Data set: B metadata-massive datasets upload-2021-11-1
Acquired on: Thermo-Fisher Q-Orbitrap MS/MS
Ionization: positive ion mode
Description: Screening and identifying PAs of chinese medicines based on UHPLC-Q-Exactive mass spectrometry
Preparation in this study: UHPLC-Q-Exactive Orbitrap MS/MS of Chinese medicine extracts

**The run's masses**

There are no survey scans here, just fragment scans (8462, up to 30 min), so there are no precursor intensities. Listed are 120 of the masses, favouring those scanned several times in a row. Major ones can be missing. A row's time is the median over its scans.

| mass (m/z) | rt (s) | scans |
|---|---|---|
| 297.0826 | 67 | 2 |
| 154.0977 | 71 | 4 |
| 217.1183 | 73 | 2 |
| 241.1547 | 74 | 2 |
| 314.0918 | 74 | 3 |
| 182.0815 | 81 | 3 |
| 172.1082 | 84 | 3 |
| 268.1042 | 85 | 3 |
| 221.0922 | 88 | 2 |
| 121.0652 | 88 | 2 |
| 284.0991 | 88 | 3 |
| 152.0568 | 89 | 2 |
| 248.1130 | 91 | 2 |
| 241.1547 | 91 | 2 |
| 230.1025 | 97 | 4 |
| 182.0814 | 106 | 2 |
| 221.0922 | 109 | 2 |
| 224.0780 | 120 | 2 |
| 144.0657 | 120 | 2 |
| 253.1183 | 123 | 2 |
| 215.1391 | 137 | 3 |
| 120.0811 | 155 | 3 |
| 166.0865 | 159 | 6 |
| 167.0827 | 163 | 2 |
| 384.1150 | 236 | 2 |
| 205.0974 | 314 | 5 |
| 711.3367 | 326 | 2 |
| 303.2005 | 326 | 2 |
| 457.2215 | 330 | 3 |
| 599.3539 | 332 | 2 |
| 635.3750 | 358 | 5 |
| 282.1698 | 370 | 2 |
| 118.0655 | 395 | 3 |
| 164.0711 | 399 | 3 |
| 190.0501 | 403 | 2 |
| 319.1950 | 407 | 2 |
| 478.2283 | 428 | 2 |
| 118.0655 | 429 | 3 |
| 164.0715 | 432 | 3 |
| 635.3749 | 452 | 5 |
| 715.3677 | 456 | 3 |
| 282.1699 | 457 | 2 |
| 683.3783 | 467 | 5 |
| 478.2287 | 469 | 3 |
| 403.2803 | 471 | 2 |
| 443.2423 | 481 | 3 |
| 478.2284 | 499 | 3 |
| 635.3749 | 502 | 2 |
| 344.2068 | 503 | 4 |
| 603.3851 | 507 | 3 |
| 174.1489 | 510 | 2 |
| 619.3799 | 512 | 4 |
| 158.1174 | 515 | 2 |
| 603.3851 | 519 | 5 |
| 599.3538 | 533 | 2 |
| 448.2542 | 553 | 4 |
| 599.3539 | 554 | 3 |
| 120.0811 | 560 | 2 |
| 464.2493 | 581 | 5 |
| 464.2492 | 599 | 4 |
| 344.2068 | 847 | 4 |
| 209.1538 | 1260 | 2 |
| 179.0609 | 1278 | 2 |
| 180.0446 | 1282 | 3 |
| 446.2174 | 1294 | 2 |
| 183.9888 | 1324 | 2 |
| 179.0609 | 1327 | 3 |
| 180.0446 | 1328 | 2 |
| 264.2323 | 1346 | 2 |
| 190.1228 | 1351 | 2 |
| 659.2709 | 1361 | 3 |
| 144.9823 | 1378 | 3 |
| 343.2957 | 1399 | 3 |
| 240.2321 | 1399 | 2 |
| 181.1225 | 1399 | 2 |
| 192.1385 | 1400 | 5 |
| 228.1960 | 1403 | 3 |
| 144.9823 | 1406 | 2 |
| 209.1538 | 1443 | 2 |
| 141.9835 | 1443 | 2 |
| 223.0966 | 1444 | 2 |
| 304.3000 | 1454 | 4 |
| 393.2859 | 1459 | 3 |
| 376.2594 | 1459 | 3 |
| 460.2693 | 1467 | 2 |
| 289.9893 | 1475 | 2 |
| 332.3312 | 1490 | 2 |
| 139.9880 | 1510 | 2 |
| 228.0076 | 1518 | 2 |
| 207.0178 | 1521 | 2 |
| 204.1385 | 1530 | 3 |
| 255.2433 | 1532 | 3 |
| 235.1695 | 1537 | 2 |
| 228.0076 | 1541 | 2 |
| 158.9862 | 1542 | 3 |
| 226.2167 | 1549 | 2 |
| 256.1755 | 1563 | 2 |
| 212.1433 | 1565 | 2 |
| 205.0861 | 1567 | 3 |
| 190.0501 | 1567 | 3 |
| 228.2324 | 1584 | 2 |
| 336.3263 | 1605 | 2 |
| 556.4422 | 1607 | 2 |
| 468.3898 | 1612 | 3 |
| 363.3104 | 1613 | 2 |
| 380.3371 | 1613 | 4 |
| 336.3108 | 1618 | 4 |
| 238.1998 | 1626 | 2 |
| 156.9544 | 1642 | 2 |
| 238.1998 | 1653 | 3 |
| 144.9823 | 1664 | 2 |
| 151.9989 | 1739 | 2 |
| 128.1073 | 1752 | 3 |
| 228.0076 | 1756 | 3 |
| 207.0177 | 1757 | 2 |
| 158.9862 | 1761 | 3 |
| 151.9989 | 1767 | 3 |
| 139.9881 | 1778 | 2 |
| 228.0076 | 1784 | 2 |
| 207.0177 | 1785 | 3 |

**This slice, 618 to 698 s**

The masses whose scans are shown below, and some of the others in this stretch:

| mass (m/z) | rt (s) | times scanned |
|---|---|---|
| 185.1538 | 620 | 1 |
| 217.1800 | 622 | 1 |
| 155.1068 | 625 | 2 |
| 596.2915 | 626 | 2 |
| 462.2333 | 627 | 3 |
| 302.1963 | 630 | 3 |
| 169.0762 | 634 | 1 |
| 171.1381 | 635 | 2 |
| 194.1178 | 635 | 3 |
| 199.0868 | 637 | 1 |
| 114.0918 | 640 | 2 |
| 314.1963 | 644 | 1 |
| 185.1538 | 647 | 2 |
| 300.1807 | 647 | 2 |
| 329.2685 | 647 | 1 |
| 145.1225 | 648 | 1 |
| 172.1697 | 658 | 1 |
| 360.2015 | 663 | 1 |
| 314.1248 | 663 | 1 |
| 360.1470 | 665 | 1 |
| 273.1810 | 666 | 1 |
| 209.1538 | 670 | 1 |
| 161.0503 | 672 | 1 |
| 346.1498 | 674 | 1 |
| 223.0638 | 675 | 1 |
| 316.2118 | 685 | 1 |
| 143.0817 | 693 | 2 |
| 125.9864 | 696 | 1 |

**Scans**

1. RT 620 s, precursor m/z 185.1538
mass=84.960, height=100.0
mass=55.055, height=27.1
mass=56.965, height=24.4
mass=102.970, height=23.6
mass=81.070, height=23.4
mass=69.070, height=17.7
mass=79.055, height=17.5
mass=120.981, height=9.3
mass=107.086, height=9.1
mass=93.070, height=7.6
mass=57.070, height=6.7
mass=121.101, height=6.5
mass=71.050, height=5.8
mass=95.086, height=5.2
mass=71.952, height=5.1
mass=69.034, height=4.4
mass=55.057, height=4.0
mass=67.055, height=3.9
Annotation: Likely formula C11H20O2 ([M+H]+, ion C11H21O2+). Much of the strong signal is not assigned to this ion.

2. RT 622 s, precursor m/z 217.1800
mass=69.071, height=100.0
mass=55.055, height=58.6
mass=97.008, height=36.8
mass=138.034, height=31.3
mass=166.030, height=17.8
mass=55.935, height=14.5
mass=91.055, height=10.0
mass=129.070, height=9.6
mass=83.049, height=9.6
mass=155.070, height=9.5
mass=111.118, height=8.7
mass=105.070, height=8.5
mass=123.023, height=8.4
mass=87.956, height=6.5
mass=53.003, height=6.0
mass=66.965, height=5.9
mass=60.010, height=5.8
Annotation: Likely formula C12H24O3 ([M+H]+, ion C12H25O3+).
Candidates for C12H24O3 [M+H]+, with the chance of each:
CC(C)C(=O)OCC(C)(C)C(O)C(C)C, p=0.07
(1-hydroxy-2,2,4-trimethylpentan-3-yl) 2-methylpropanoate, CC(C)C(=O)OC(C(C)C)C(C)(C)CO, p=0.04
none of these, p=0.89

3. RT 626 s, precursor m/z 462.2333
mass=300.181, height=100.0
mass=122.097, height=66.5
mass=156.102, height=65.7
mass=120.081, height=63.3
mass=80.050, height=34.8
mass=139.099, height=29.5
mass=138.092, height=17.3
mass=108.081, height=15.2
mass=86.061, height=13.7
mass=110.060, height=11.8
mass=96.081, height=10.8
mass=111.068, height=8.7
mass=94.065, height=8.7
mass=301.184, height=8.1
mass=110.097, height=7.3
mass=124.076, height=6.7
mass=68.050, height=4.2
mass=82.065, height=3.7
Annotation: The ion is C21H36NO10+.

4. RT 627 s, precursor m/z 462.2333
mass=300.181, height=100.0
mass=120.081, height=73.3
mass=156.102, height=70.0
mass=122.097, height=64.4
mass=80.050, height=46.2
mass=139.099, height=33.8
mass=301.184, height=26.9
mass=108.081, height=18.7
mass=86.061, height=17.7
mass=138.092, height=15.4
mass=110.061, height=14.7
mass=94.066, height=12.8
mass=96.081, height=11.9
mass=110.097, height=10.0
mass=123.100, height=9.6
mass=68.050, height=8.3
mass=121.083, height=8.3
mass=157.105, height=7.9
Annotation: Likely formula C21H35NO10 ([M+H]+, ion C21H36NO10+).

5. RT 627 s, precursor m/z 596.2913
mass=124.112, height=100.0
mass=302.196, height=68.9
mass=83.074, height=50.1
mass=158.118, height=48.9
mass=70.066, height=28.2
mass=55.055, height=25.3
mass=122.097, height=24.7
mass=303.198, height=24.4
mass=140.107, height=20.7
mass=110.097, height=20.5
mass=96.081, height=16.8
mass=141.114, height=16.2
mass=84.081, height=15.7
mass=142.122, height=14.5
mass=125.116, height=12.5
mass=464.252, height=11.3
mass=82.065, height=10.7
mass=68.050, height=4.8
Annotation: Fragments with one fitting formula: 158.118 C8H16NO2+, 140.107 C8H14NO+, 124.112 C8H14N+, 122.097 C8H12N+, 110.097 C7H12N+.

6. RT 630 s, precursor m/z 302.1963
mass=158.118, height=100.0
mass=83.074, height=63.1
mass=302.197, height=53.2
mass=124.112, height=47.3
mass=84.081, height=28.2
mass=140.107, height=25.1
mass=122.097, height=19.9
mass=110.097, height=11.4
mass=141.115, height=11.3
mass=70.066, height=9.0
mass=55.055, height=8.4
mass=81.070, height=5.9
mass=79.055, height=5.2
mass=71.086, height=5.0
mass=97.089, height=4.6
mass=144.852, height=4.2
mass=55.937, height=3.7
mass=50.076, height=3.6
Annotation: Neutral formula C15H27NO5 ([M+H]+); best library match Trachelanthine, SMILES CC(C)C(O)(C(=O)OCC1CC[N+]2([O-])CCCC12)C(C)O.

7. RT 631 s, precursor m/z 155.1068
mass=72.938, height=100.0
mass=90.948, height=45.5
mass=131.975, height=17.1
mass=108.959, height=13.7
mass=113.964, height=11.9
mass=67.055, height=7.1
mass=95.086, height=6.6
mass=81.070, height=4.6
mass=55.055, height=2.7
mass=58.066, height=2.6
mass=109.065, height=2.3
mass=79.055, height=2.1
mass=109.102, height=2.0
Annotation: Likely formula C9H14O2 ([M+H]+, ion C9H15O2+). Much of the strong signal is not assigned to this ion.

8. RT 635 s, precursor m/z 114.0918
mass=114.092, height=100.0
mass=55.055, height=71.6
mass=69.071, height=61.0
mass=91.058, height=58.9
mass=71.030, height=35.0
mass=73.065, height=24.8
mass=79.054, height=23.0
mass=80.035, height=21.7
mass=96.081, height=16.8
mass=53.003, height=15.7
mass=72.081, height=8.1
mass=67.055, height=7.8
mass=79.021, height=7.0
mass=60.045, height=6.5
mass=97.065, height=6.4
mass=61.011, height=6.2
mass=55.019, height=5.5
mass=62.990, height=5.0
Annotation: The ion is C6H12NO+.

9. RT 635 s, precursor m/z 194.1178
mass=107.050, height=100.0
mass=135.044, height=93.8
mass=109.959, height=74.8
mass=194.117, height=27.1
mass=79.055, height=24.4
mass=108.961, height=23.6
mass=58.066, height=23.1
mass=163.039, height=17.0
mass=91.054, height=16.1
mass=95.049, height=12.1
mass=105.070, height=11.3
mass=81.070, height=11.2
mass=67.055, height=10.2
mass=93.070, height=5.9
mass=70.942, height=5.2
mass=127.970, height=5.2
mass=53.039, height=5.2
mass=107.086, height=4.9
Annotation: Likely formula C11H15NO2 ([M+H]+, ion C11H16NO2+).

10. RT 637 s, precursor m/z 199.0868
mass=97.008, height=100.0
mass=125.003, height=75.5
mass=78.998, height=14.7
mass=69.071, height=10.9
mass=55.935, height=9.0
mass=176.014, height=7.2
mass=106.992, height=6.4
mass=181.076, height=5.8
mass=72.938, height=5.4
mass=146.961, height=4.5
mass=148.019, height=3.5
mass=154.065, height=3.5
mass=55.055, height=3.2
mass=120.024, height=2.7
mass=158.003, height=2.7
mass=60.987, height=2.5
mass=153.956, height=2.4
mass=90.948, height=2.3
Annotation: Ion formula probably C12H11N2O+. This spectrum alone may not be enough to confirm it. Much of the strong signal is not assigned to this ion.

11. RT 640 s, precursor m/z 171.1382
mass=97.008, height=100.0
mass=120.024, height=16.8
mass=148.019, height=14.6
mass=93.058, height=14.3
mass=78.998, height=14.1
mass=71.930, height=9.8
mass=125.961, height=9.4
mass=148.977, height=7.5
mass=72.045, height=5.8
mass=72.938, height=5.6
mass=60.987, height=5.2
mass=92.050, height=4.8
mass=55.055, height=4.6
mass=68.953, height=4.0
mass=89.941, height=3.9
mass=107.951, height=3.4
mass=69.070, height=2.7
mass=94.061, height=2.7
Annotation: Likely formula C10H18O2 ([M+H]+, ion C10H19O2+). Much of the strong signal is not assigned to this ion.

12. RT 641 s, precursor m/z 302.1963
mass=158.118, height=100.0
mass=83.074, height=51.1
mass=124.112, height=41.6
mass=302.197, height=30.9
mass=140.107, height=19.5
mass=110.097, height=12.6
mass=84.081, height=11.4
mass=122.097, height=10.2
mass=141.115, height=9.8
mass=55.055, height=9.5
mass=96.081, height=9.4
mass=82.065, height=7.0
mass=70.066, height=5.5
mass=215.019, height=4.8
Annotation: Putatively Trachelanthine (C15H27NO5, [M+H]+): CC(C)C(O)(C(=O)OCC1CC[N+]2([O-])CCCC12)C(C)O

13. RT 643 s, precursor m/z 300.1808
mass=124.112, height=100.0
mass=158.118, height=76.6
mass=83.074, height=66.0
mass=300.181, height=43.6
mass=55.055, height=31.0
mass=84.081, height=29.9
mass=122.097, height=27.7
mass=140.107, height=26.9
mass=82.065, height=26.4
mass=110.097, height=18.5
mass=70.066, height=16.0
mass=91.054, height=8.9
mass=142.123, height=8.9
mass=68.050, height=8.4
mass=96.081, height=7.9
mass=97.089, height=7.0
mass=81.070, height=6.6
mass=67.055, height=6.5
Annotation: The ion is C15H26NO5+.

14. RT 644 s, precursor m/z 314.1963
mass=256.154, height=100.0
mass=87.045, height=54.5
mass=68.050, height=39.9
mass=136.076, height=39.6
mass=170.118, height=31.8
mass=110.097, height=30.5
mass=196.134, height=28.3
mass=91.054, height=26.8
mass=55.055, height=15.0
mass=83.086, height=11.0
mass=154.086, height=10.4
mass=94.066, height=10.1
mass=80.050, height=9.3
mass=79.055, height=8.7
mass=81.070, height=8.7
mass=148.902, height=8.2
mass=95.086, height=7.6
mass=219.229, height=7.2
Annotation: Likely formula C16H27NO5 ([M+H]+, ion C16H28NO5+).

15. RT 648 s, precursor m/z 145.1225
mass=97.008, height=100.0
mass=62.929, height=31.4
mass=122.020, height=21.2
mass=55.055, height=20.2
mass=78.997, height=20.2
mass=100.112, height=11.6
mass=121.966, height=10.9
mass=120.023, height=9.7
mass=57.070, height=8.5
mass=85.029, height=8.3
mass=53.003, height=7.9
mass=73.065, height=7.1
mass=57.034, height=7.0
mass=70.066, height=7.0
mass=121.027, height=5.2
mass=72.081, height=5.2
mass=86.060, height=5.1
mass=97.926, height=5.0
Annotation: Likely formula C8H16O2 ([M+H]+, ion C8H17O2+). Much of the strong signal is not assigned to this ion.

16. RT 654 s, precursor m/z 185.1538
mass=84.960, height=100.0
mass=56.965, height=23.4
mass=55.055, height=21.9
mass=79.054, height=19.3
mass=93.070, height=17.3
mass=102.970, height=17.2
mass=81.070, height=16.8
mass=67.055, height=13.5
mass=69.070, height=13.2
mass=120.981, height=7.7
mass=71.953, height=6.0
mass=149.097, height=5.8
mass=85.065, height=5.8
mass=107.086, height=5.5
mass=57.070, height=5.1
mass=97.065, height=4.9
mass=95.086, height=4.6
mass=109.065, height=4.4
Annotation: Likely formula C11H20O2 ([M+H]+, ion C11H21O2+). Much of the strong signal is not assigned to this ion.

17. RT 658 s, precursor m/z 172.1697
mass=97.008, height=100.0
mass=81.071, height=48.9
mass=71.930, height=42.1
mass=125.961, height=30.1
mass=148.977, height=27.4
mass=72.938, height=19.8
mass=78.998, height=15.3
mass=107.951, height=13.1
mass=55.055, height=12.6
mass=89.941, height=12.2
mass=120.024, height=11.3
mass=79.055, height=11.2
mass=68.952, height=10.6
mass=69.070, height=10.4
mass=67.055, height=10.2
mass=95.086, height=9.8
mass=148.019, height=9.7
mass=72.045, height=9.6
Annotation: The ion is C10H22NO+. Much of the strong signal is not assigned to this ion.

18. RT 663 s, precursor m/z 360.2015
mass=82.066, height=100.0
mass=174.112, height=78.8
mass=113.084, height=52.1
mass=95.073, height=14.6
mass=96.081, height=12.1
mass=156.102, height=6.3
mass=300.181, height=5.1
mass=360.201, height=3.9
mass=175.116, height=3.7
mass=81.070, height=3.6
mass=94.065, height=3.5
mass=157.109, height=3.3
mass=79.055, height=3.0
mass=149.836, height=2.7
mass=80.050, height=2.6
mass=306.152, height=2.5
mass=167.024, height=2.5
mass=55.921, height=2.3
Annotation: Fragments with one fitting formula: 174.112 C8H16NO3+, 96.081 C6H10N+, 82.066 C5H8N+. Tentative formulas, best first: C17H30NO7+, score 0.78.

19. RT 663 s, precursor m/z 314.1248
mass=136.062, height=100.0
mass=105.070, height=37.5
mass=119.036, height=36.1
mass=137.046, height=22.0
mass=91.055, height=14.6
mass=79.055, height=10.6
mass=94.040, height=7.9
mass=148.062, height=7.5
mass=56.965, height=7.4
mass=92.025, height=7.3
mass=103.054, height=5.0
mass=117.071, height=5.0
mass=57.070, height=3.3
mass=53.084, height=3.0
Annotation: Likely formula C15H15N5O3 ([M+H]+, ion C15H16N5O3+).
Candidates for C15H15N5O3 [M+H]+, with the chance of each:
1-(6-aminopurin-9-yl)-3-(1,3-benzodioxol-5-yl)propan-2-ol, Nc1ncnc2c1ncn2CC(O)Cc1ccc2c(c1)OCO2, p=0.11
none of these, p=0.89

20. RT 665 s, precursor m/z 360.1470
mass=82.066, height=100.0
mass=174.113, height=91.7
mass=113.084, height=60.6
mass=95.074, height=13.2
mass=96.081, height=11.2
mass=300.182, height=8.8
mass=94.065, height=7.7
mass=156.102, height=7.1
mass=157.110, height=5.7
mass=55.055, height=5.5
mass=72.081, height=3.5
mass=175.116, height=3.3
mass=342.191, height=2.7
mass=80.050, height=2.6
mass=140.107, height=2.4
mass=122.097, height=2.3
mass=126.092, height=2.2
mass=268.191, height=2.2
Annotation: Fragments with one fitting formula: 174.113 C8H16NO3+, 156.102 C8H14NO2+, 96.081 C6H10N+, 94.065 C6H8N+, 82.066 C5H8N+. Tentative formulas, best first: C16H26NO6S+, score 0.41.

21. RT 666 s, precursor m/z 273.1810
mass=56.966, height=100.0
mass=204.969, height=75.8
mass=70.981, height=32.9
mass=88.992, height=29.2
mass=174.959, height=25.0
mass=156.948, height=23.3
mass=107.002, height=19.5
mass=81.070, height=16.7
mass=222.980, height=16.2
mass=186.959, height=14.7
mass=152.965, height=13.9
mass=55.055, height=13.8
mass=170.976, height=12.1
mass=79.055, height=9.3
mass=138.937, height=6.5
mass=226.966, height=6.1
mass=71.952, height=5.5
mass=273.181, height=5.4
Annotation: Fragments with one fitting formula: 81.070 C6H9+, 79.055 C6H7+, 55.055 C4H7+.

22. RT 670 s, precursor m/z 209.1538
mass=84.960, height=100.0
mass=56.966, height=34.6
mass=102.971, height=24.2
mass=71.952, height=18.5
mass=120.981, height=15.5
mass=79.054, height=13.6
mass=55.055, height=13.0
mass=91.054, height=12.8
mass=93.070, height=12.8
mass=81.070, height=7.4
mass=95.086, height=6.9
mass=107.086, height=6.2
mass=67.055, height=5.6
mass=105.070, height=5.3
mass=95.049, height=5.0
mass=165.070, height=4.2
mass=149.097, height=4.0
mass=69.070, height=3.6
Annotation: Ion formula probably C13H21O2+. Much of the strong signal is not assigned to this ion.

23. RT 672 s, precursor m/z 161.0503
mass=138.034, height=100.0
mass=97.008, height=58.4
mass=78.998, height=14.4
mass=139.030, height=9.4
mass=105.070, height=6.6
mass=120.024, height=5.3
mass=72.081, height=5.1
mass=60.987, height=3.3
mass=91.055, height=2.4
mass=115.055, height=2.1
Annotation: No confident match or formula.

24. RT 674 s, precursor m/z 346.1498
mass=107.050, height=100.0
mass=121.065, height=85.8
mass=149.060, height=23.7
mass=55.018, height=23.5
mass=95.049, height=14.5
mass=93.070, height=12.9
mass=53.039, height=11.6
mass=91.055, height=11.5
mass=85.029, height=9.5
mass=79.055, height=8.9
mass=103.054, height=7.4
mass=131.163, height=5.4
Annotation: [M+NH4]+ of C15H20O8; a weak lead is Dihydromelilotoside, O=C(O)CCc1ccccc1OC1OC(CO)C(O)C(O)C1O or something close to it.
Candidates for C15H20O8 [M+NH4]+, with the chance of each:
Dihydromelilotoside, O=C(O)CCc1ccccc1OC1OC(CO)C(O)C(O)C1O, p=0.23
dihydrocinnacasside, O=C(CCc1ccccc1O)OC1OC(CO)C(O)C(O)C1O, p=0.09
none of these, p=0.68

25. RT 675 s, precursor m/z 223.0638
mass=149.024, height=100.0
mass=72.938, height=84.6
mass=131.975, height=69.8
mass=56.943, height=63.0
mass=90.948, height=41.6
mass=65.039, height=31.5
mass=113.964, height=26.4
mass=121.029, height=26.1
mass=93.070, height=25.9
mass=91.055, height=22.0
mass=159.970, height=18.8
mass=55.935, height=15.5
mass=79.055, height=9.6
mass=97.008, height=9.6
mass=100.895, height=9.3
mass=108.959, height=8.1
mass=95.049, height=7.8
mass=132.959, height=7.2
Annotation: Reads as iron adduct ion (FeC8H15N4+).

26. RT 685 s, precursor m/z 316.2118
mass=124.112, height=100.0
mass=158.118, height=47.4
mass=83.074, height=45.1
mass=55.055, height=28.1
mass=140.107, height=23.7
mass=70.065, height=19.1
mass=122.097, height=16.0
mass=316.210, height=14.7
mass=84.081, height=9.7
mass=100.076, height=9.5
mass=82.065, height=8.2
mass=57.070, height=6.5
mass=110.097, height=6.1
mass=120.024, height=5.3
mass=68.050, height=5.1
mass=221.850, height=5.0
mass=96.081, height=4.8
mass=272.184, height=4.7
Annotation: Likely formula C16H29NO5 ([M+H]+, ion C16H30NO5+).
Candidates for C16H29NO5 [M+H]+, with the chance of each:
CC(C)CC(O)(C(=O)OCC1CC[N+]2([O-])CCCC12)C(C)O, p=0.29
CCC(C)C(O)(C(=O)OCC1CC[N+]2([O-])CCCC12)C(C)O, p=0.29
none of these, p=0.42

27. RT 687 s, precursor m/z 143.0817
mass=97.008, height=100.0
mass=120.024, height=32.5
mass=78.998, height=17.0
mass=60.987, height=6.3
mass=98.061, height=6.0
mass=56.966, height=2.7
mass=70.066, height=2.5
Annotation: Ion formula probably C6H11N2O2+. Much of the strong signal is not assigned to this ion.

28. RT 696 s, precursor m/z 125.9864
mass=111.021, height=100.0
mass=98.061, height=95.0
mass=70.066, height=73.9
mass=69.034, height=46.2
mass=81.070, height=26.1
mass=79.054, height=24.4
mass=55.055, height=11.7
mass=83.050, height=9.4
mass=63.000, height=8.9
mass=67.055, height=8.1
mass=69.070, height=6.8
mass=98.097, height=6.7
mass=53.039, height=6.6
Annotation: No confident match or formula.

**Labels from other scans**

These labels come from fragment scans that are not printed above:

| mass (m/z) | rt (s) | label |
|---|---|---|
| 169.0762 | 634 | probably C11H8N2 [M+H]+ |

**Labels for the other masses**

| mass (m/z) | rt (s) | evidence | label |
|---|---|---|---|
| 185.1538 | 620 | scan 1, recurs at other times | probably C11H20O2 [M+H]+ (the spectrum may be mixed) (perhaps background, or a peak's tail) |
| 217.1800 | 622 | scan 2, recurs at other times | probably C12H24O3 [M+H]+ (perhaps background, or a peak's tail) |
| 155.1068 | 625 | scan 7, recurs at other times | probably C9H14O2 [M+H]+ (the spectrum may be mixed) (perhaps background, or a peak's tail) |
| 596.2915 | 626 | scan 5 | not assigned |
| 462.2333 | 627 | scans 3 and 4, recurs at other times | probably C21H35NO10 [M+H]+ (perhaps background, or a peak's tail) |
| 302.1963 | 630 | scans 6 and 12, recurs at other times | putatively Trachelanthine, C15H27NO5 [M+H]+ (perhaps background, or a peak's tail) |
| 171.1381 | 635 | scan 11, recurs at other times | probably C10H18O2 [M+H]+ (the spectrum may be mixed) (perhaps background, or a peak's tail) |
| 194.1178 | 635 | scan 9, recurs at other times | probably C11H15NO2 [M+H]+ (perhaps background, or a peak's tail) |
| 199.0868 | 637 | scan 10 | tentatively C12H11N2O+ (the spectrum may be mixed) |
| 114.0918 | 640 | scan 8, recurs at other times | C6H12NO+ (perhaps background, or a peak's tail) |
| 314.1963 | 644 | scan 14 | probably C16H27NO5 [M+H]+ |
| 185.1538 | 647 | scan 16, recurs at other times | probably C11H20O2 [M+H]+ (the spectrum may be mixed) (perhaps background, or a peak's tail) |
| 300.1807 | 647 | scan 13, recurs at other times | C15H26NO5+ (perhaps background, or a peak's tail) |
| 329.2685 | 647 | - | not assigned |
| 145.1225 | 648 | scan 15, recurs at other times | probably C8H16O2 [M+H]+ (the spectrum may be mixed) (perhaps background, or a peak's tail) |
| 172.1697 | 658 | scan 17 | probably C10H22NO+ (the spectrum may be mixed) |
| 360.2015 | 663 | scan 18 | not assigned |
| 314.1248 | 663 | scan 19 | probably C15H15N5O3 [M+H]+ |
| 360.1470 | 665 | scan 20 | not assigned |
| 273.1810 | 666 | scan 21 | not assigned |
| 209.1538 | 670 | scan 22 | tentatively C13H21O2+ (the spectrum may be mixed) |
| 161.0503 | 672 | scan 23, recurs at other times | not assigned (perhaps background, or a peak's tail) |
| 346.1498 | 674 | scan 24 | tentatively Dihydromelilotoside or an isomer, C15H20O8 [M+NH4]+ |
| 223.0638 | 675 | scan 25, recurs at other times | probably an iron adduct ion (perhaps background, or a peak's tail) |
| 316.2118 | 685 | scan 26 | probably C16H29NO5 [M+H]+ |
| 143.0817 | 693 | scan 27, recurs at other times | tentatively C6H11N2O2+ (the spectrum may be mixed) (perhaps background, or a peak's tail) |
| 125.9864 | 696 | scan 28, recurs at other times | not assigned (perhaps background, or a peak's tail) |